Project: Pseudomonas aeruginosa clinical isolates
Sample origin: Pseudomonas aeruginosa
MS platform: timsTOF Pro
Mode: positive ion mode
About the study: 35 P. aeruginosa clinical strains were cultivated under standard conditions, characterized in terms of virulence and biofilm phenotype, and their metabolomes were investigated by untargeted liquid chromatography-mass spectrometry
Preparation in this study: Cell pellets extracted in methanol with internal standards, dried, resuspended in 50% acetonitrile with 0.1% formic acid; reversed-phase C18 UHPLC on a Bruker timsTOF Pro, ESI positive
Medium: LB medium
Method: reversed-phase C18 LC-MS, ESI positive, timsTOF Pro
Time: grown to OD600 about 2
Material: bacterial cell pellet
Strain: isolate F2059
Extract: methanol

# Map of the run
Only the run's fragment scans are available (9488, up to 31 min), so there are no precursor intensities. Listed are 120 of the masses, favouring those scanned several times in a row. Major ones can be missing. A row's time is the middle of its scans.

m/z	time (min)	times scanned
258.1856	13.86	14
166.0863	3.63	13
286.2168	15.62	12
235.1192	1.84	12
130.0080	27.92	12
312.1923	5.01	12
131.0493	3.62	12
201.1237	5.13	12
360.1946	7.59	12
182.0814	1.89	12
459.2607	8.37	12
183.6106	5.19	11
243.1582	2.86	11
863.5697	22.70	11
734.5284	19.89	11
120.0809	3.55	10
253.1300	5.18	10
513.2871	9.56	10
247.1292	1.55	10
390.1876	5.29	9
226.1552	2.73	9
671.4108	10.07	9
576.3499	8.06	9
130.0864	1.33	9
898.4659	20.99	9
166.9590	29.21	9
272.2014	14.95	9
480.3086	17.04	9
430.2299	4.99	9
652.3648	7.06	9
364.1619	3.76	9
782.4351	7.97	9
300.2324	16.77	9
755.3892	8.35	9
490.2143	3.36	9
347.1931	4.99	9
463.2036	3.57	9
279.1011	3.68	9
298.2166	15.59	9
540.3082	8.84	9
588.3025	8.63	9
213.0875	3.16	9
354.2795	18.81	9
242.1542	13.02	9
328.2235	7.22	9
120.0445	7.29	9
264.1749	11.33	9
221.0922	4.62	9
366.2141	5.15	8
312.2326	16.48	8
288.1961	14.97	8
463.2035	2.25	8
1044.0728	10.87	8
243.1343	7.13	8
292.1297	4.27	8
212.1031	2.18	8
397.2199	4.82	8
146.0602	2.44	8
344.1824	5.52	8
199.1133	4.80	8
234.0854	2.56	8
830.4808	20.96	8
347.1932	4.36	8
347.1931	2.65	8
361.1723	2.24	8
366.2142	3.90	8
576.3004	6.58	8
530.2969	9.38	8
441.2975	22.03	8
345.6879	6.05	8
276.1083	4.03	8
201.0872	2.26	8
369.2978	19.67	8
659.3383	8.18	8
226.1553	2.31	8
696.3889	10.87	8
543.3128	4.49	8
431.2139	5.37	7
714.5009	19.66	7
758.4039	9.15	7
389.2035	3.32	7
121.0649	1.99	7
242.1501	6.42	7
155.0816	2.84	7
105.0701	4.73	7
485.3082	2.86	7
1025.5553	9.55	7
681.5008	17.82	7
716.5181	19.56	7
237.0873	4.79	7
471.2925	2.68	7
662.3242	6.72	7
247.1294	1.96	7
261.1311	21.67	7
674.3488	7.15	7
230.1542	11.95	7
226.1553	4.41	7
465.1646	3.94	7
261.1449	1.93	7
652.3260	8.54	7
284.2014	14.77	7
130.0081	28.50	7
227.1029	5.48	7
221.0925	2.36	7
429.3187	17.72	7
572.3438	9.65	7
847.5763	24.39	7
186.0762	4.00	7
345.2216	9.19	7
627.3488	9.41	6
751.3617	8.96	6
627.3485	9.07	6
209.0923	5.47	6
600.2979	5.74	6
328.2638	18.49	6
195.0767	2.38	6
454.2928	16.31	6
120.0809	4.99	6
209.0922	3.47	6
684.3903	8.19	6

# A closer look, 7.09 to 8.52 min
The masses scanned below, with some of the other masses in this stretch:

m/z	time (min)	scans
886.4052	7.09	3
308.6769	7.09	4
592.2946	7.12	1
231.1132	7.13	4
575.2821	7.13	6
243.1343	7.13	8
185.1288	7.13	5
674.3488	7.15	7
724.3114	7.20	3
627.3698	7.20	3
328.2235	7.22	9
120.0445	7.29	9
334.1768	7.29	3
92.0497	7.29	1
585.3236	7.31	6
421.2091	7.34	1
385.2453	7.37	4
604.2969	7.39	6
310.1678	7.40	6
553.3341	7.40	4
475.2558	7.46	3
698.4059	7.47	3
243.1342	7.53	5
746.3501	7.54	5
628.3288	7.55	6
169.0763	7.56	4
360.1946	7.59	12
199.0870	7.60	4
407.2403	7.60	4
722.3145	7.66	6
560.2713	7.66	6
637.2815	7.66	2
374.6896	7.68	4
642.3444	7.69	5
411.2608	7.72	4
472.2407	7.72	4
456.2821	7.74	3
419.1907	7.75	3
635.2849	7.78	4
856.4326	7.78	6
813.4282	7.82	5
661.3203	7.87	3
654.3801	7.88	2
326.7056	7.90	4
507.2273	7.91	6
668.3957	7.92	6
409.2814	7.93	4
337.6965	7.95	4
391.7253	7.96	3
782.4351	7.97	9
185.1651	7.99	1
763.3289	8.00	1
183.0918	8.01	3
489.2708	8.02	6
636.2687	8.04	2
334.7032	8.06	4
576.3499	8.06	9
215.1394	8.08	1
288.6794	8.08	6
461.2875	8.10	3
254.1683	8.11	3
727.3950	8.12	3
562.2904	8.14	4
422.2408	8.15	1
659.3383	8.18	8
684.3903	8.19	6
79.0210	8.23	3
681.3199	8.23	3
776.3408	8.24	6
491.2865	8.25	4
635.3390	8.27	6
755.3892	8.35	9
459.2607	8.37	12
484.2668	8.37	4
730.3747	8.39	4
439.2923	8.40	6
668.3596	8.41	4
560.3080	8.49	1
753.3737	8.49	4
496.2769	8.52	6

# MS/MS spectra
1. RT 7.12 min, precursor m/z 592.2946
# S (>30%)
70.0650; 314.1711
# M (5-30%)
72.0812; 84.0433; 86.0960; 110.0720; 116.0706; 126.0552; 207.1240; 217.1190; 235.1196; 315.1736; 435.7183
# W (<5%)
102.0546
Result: By mass alone: 126.0552 C6H8NO2+, 116.0706 C5H10NO2+, 86.0960 C5H12N+, 72.0812 C4H10N+, 70.0650 C4H8N+. Often a marker: 70.0650 (proline immonium); isomers are possible. Formula: undetermined. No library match.

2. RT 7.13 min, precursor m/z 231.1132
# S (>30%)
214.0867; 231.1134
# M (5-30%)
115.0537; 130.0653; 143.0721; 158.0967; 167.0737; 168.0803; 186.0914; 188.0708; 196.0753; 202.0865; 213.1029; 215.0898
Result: Ion C13H15N2O2+, likely [M+H]+ of C13H14N2O2; structure open. Estimated probability 0.97.

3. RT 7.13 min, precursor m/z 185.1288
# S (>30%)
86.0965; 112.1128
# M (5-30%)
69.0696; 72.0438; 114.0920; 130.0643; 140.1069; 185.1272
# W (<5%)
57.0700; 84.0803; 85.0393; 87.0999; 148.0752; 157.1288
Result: Ion C9H17N2O2+, likely [M+H]+ of C9H16N2O2; structure open. Estimated probability 0.97. Class: Carboxylic acids and derivatives.
Chance of each structure for C9H16N2O2 [M+H]+:
3-[(2S)-Butan-2-yl]-6-methylpiperazine-2,5-dione, CCC(C)C1NC(=O)C(C)NC1=O 0.32
3-methyl-6-(2-methylpropyl)piperazine-2,5-dione, CC(C)CC1NC(=O)C(C)NC1=O 0.07
none of these 0.61

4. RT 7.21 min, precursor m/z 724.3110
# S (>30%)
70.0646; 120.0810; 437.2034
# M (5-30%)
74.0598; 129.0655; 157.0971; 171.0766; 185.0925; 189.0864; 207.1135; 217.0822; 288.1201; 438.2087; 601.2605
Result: Ion C31H46N7O13+, likely [M+H]+ of C31H45N7O13; structure open. Estimated probability 0.91.
Chance of each structure for C31H45N7O13 [M+H]+:
CC(NC(=O)C(CC(=O)O)NC(=O)C(N)C(C)O)C(=O)N1CCCC1C(=O)NC(CO)C(=O)NC(Cc1ccccc1)C(=O)NC(CO)C(=O)O (in silico) 0.20
none of these 0.80

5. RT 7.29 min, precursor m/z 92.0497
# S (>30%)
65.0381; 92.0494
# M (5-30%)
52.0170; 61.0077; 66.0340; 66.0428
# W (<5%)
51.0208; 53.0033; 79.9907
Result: Ion formula C6H6N+; adduct and structure open. May be an in-source fragment. Estimated probability 0.93.

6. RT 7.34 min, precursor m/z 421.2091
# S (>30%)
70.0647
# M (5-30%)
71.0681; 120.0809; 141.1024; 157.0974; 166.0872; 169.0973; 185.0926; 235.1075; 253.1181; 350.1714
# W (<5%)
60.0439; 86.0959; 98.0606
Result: Ion C20H29N4O6+, likely [M+H]+ of C20H28N4O6; structure open. Estimated probability 0.99. Class: Polypeptides.
Chance of each structure for C20H28N4O6 [M+H]+:
CC(N)C(=O)N1CCCC1C(=O)NC(CO)C(=O)NC(Cc1ccccc1)C(=O)O (in silico) 0.22
none of these 0.78

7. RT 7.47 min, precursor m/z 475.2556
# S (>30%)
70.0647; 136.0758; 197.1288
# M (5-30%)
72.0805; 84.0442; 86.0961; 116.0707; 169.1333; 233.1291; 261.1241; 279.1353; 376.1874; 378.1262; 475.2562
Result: Ion C24H35N4O6+, likely [M+H]+ of C24H34N4O6; structure open. Estimated probability 0.98. Class: Polypeptides.
Chance of each structure for C24H34N4O6 [M+H]+:
CC(C)C(N)C(=O)N1CCCC1C(=O)NC(Cc1ccc(O)cc1)C(=O)N1CCCC1C(=O)O (in silico) 0.22
none of these 0.78

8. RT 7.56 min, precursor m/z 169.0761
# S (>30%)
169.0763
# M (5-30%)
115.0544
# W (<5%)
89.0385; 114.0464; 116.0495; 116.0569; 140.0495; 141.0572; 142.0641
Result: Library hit: Norharman; C11H8N2; [M+H]+; c1nccc2c1[nH]c1ccccc12. (Organoheterocyclic compounds / Indoles and derivatives)

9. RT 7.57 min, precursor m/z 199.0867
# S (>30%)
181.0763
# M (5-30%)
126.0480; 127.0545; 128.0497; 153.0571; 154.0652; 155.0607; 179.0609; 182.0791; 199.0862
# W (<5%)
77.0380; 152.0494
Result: Ion C12H11N2O+, likely [M+H]+ of C12H10N2O; structure open. Estimated probability 0.99.
Chance of each structure for C12H10N2O [M+H]+:
OCc1nccc2c1[nH]c1ccccc12 0.19
9H-pyrido[3,4-b]indol-3-ylmethanol, OCc1cc2c(cn1)[nH]c1ccccc12 0.12
none of these 0.69

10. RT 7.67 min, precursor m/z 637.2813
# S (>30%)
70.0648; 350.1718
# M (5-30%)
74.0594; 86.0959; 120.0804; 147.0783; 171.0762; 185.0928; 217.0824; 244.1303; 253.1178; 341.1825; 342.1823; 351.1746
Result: Ion C28H41N6O11+, likely [M+H]+ of C28H40N6O11; structure open. Estimated probability 0.93.
Chance of each structure for C28H40N6O11 [M+H]+:
CC(NC(=O)C(CC(=O)O)NC(=O)C(N)C(C)O)C(=O)N1CCCC1C(=O)NC(CO)C(=O)NC(Cc1ccccc1)C(=O)O (in silico) 0.15
none of these 0.85

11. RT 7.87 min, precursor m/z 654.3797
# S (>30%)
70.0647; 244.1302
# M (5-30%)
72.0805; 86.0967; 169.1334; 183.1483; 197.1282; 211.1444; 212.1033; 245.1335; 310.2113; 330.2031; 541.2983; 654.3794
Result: Ion C30H52N7O9+, likely [M+H]+ of C30H51N7O9; structure open. Estimated probability 0.91.

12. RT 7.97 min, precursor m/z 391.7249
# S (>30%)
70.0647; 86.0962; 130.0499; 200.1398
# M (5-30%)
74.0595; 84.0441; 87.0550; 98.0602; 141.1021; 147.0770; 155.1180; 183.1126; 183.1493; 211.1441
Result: By mass alone: 147.0770 C5H11N2O3+, 130.0499 C5H8NO3+, 86.0962 C5H12N+, 84.0441 C4H6NO+, 70.0647 C4H8N+. Often a marker: 86.0962 (leucine or isoleucine immonium), 84.0441 (glutamate or glutamine fragment), 70.0647 (proline immonium); isomers are possible. Formula: undetermined. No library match.

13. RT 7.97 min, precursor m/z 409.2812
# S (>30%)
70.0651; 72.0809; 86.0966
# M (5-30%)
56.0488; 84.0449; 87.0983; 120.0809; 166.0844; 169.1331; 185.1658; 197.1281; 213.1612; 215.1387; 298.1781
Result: Ion formula C21H37N4O4+; adduct and structure open. Another ion of the same compound would help confirm this. Estimated probability 0.96.

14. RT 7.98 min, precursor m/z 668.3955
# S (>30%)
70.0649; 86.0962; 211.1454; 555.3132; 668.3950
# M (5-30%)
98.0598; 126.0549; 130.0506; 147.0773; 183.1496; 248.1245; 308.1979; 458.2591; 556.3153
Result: [M+H]+ of C31H53N7O9; a weak lead is CCC(C)C(N)C(=O)N1CCCC1C(=O)N1CCCC1C(=O)NC(CC(C)C)C(=O)NC(C(=O)NC(CCC(N)=O)C(=O)O)C(C)O or something close to it. Estimated probability 0.52. Class: Polypeptides.
Chance of each structure for C31H53N7O9 [M+H]+:
CCC(C)C(N)C(=O)N1CCCC1C(=O)N1CCCC1C(=O)NC(CC(C)C)C(=O)NC(C(=O)NC(CCC(N)=O)C(=O)O)C(C)O 0.20
none of these 0.80

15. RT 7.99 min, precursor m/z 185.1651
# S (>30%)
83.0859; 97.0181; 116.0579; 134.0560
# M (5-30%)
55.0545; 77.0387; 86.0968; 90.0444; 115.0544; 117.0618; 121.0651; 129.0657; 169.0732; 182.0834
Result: Best ion formula, uncertain: C10H21N2O+. This spectrum alone may not be enough to confirm it.

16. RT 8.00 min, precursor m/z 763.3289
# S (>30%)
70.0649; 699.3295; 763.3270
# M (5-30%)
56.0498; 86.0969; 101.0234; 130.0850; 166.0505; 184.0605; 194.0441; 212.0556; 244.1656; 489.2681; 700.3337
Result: By mass alone: 101.0234 C4H5O3+, 86.0969 C5H12N+, 70.0649 C4H8N+, 56.0498 C3H6N+. Often a marker: 70.0649 (proline immonium); isomers are possible. Formula: undetermined. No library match.

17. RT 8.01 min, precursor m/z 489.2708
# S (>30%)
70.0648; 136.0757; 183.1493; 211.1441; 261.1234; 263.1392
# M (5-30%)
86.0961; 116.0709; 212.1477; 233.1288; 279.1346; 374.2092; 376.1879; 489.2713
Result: [M+H]+ of C25H36N4O6; a weak lead is CC(C)CC(N)C(=O)N1CCCC1C(=O)NC(Cc1ccc(O)cc1)C(=O)N1CCCC1C(=O)O or something close to it. Estimated probability 0.65. Class: Polypeptides.

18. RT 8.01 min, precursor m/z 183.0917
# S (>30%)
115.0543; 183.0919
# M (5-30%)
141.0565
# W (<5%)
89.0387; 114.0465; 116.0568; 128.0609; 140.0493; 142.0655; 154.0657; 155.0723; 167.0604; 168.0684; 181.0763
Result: [M+H]+ of C12H10N2, probably Harman, Cc1nccc2c1[nH]c1ccccc12. Estimated probability 0.81. Class: Harmala alkaloids.
Chance of each structure for C12H10N2 [M+H]+:
Harman, Cc1nccc2c1[nH]c1ccccc12 0.81
none of these 0.19

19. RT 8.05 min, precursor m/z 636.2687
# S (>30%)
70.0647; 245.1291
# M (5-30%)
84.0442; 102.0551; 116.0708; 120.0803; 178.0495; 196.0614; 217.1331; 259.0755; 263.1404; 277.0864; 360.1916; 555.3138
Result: Ion C29H42N5O9S+, likely [M+H]+ of C29H41N5O9S; structure open. Estimated probability 0.86.
Chance of each structure for C29H41N5O9S [M+H]+:
CS(=O)CCC(NC(=O)C(N)CCC(=O)O)C(=O)N1CCCC1C(=O)NC(Cc1ccccc1)C(=O)N1CCCC1C(=O)O (in silico) 0.15
none of these 0.85

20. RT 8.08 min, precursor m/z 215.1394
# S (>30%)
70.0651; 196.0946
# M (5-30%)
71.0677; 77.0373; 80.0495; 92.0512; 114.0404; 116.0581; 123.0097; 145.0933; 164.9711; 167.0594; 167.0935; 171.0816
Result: Ion formula C10H19N2O3+; adduct and structure open. This scan alone may not settle the call. Much of the strong signal is not assigned to this ion.

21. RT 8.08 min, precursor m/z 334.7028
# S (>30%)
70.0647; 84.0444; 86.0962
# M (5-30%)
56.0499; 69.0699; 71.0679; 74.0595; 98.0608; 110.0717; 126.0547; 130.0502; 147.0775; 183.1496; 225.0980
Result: By mass alone: 130.0502 C5H8NO3+, 86.0962 C5H12N+, 84.0444 C4H6NO+, 74.0595 C3H8NO+, 70.0647 C4H8N+. Often a marker: 86.0962 (leucine or isoleucine immonium), 84.0444 (glutamate or glutamine fragment), 70.0647 (proline immonium); isomers are possible. Formula: undetermined. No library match.

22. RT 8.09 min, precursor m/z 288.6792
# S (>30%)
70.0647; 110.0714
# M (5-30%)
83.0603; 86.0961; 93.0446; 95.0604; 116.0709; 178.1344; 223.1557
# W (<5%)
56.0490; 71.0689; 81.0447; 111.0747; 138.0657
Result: By mass alone: 86.0961 C5H12N+, 83.0603 C4H7N2+, 70.0647 C4H8N+. Often a marker: 70.0647 (proline immonium); isomers are possible. Formula: undetermined. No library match.

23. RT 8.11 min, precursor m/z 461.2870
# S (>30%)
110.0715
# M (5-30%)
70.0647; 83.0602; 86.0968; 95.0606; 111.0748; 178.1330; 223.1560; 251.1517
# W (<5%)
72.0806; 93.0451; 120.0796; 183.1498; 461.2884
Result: By mass alone: 110.0715 C5H8N3+, 95.0606 C5H7N2+, 86.0968 C5H12N+, 83.0602 C4H7N2+, 70.0647 C4H8N+. Often a marker: 110.0715 (histidine immonium), 70.0647 (proline immonium); isomers are possible. Formula: undetermined. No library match.

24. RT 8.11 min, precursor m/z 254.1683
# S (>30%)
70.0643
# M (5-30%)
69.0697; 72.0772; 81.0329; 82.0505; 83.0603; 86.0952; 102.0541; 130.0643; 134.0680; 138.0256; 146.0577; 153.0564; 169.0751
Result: By mass alone: 83.0603 C4H7N2+, 69.0697 C5H9+. Formula: undetermined. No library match.

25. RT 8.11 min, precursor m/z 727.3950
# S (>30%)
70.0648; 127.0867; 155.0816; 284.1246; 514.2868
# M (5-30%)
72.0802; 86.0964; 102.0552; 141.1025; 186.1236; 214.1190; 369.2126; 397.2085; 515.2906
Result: By mass alone: 155.0816 C7H11N2O2+, 127.0867 C6H11N2O+, 86.0964 C5H12N+, 72.0802 C4H10N+, 70.0648 C4H8N+. Often a marker: 86.0964 (leucine or isoleucine immonium), 70.0648 (proline immonium); isomers are possible. Formula: undetermined. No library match.

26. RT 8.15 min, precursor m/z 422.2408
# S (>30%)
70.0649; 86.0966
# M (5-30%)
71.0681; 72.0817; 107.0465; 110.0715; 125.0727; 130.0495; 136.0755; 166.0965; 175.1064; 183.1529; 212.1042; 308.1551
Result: Best ion formula, uncertain: C20H32N5O5+. This scan alone may not settle the call. Estimated probability 0.74.

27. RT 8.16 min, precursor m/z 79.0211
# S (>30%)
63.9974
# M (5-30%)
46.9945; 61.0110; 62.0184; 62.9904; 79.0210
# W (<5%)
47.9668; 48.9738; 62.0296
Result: Losses from the precursor: H2O to 61.0110, CH4O to 46.9945. [M+H]+ of C2H6OS, probably Dimethyl sulfoxide, C[S+](C)[O-]. Estimated probability 0.78.
Chance of each structure for C2H6OS [M+H]+:
Dimethyl sulfoxide, C[S+](C)[O-] 0.78
none of these 0.22

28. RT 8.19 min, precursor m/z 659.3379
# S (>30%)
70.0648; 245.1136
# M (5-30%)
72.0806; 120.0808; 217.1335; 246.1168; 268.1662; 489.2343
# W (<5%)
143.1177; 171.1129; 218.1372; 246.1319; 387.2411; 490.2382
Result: [M+H]+ of C32H46N6O9; probably CC(NC(=O)C(N)C(C)C)C(=O)N1CCCC1C(=O)NC(Cc1ccccc1)C(=O)N1CCCC1C(=O)NC(CCC(=O)O)C(=O)O or a near isomer. Estimated probability 0.73. Class: Carboxylic acids and derivatives.

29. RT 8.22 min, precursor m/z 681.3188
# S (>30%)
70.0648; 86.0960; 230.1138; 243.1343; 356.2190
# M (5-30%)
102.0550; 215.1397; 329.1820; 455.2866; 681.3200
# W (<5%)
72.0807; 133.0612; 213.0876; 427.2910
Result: Elutes with scan 28, and the two masses fit one molecule, C32H46N6O9, as [M+H]+ there and [M+Na]+ here. From this scan alone: By mass alone: 102.0550 C4H8NO2+, 86.0960 C5H12N+, 70.0648 C4H8N+. Often a marker: 86.0960 (leucine or isoleucine immonium), 70.0648 (proline immonium); isomers are possible. Formula: undetermined. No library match.

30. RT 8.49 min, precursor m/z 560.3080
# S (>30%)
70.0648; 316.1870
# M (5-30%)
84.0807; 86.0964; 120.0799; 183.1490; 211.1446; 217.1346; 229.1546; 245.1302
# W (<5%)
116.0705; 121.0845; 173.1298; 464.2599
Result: Ion C28H42N5O7+, likely [M+H]+ of C28H41N5O7; structure open. Estimated probability 0.97.
Chance of each structure for C28H41N5O7 [M+H]+:
CCC(C)C(NC(=O)C1CCCN1C(=O)C(Cc1ccccc1)NC(=O)C1CCCN1)C(=O)NC(CO)C(=O)O (in silico) 0.19
none of these 0.81

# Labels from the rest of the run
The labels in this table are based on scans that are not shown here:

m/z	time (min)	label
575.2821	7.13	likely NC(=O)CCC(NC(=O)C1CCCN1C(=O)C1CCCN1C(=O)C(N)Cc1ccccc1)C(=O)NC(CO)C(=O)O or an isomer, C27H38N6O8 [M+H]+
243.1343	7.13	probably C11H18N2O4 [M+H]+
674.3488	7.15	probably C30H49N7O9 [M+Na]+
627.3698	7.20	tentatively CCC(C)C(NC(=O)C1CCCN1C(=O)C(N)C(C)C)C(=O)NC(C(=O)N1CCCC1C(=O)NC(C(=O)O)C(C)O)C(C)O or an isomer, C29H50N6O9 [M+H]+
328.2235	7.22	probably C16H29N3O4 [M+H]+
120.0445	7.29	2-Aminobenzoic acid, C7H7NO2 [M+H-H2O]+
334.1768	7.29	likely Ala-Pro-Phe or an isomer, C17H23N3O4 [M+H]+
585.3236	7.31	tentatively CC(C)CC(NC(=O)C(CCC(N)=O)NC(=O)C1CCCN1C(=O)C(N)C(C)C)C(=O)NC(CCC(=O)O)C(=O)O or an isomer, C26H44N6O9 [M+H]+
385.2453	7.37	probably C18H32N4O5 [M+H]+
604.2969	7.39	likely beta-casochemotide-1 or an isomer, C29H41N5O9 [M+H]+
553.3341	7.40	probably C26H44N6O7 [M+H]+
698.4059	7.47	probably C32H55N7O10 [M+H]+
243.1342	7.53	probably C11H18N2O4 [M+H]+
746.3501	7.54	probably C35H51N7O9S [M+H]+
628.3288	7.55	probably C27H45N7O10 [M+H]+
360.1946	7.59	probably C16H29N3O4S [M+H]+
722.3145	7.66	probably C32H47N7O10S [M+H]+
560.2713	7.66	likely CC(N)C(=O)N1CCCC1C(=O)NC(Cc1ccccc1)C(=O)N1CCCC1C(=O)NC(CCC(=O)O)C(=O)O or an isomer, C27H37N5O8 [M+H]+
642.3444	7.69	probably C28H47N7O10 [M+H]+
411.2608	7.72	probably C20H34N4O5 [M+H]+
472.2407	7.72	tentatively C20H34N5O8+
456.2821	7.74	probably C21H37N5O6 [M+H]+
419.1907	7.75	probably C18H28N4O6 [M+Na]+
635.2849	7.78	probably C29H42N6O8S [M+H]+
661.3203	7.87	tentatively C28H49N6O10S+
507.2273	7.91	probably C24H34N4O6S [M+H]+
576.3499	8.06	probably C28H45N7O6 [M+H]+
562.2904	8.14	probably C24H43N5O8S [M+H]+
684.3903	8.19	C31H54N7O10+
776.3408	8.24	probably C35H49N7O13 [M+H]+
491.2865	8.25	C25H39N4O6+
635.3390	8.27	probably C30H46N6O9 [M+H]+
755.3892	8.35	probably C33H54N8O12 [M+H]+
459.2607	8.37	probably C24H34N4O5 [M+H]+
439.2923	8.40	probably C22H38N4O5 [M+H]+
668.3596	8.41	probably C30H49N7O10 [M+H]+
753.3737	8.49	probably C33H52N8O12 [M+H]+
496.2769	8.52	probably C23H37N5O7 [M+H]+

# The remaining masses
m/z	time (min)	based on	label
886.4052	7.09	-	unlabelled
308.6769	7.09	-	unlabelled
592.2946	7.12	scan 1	unlabelled
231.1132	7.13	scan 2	probably C13H14N2O2 [M+H]+
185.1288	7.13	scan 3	probably C9H16N2O2 [M+H]+
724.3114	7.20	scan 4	probably C31H45N7O13 [M+H]+
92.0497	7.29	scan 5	C6H6N+
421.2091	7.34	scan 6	probably C20H28N4O6 [M+H]+
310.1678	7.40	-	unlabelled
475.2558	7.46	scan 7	probably C24H34N4O6 [M+H]+
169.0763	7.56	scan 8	putatively Norharman, C11H8N2 [M+H]+
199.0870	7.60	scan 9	probably C12H10N2O [M+H]+
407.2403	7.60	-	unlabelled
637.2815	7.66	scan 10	probably C28H40N6O11 [M+H]+
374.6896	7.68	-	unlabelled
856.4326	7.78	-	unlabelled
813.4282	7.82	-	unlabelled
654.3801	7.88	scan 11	probably C30H51N7O9 [M+H]+
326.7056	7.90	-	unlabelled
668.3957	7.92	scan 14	tentatively CCC(C)C(N)C(=O)N1CCCC1C(=O)N1CCCC1C(=O)NC(CC(C)C)C(=O)NC(C(=O)NC(CCC(N)=O)C(=O)O)C(C)O or an isomer, C31H53N7O9 [M+H]+
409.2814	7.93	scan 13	probably C21H37N4O4+
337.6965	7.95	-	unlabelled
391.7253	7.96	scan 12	unlabelled
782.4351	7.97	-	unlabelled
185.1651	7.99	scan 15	tentatively C10H21N2O+
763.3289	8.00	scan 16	unlabelled
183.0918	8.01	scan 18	likely Harman, C12H10N2 [M+H]+
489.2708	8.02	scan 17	tentatively CC(C)CC(N)C(=O)N1CCCC1C(=O)NC(Cc1ccc(O)cc1)C(=O)N1CCCC1C(=O)O or an isomer, C25H36N4O6 [M+H]+
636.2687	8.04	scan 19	probably C29H41N5O9S [M+H]+
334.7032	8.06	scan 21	unlabelled
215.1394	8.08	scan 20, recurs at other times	probably C10H19N2O3+ (the spectrum may be mixed) (perhaps background, or a peak's tail)
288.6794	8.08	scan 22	unlabelled
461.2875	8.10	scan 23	unlabelled
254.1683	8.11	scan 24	unlabelled
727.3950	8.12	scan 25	unlabelled
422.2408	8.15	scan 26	tentatively C20H32N5O5+
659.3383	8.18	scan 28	likely CC(NC(=O)C(N)C(C)C)C(=O)N1CCCC1C(=O)NC(Cc1ccccc1)C(=O)N1CCCC1C(=O)NC(CCC(=O)O)C(=O)O or an isomer, C32H46N6O9 [M+H]+
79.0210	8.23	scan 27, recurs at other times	likely Dimethyl sulfoxide, C2H6OS [M+H]+, usually a lab contaminant (perhaps background, or a peak's tail)
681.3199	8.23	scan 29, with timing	probably [M+Na]+ of the molecule that gives 659.3383 (C32H46N6O9)
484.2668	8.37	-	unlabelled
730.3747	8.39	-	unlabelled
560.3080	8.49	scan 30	probably C28H41N5O7 [M+H]+

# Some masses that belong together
- At 8.18 min, 2 masses probably come from one molecule, likely CC(NC(=O)C(N)C(C)C)C(=O)N1CCCC1C(=O)NC(Cc1ccccc1)C(=O)N1CCCC1C(=O)NC(CCC(=O)O)C(=O)O or an isomer (C32H46N6O9): 659.3383 [M+H]+ and 681.3199 [M+Na]+.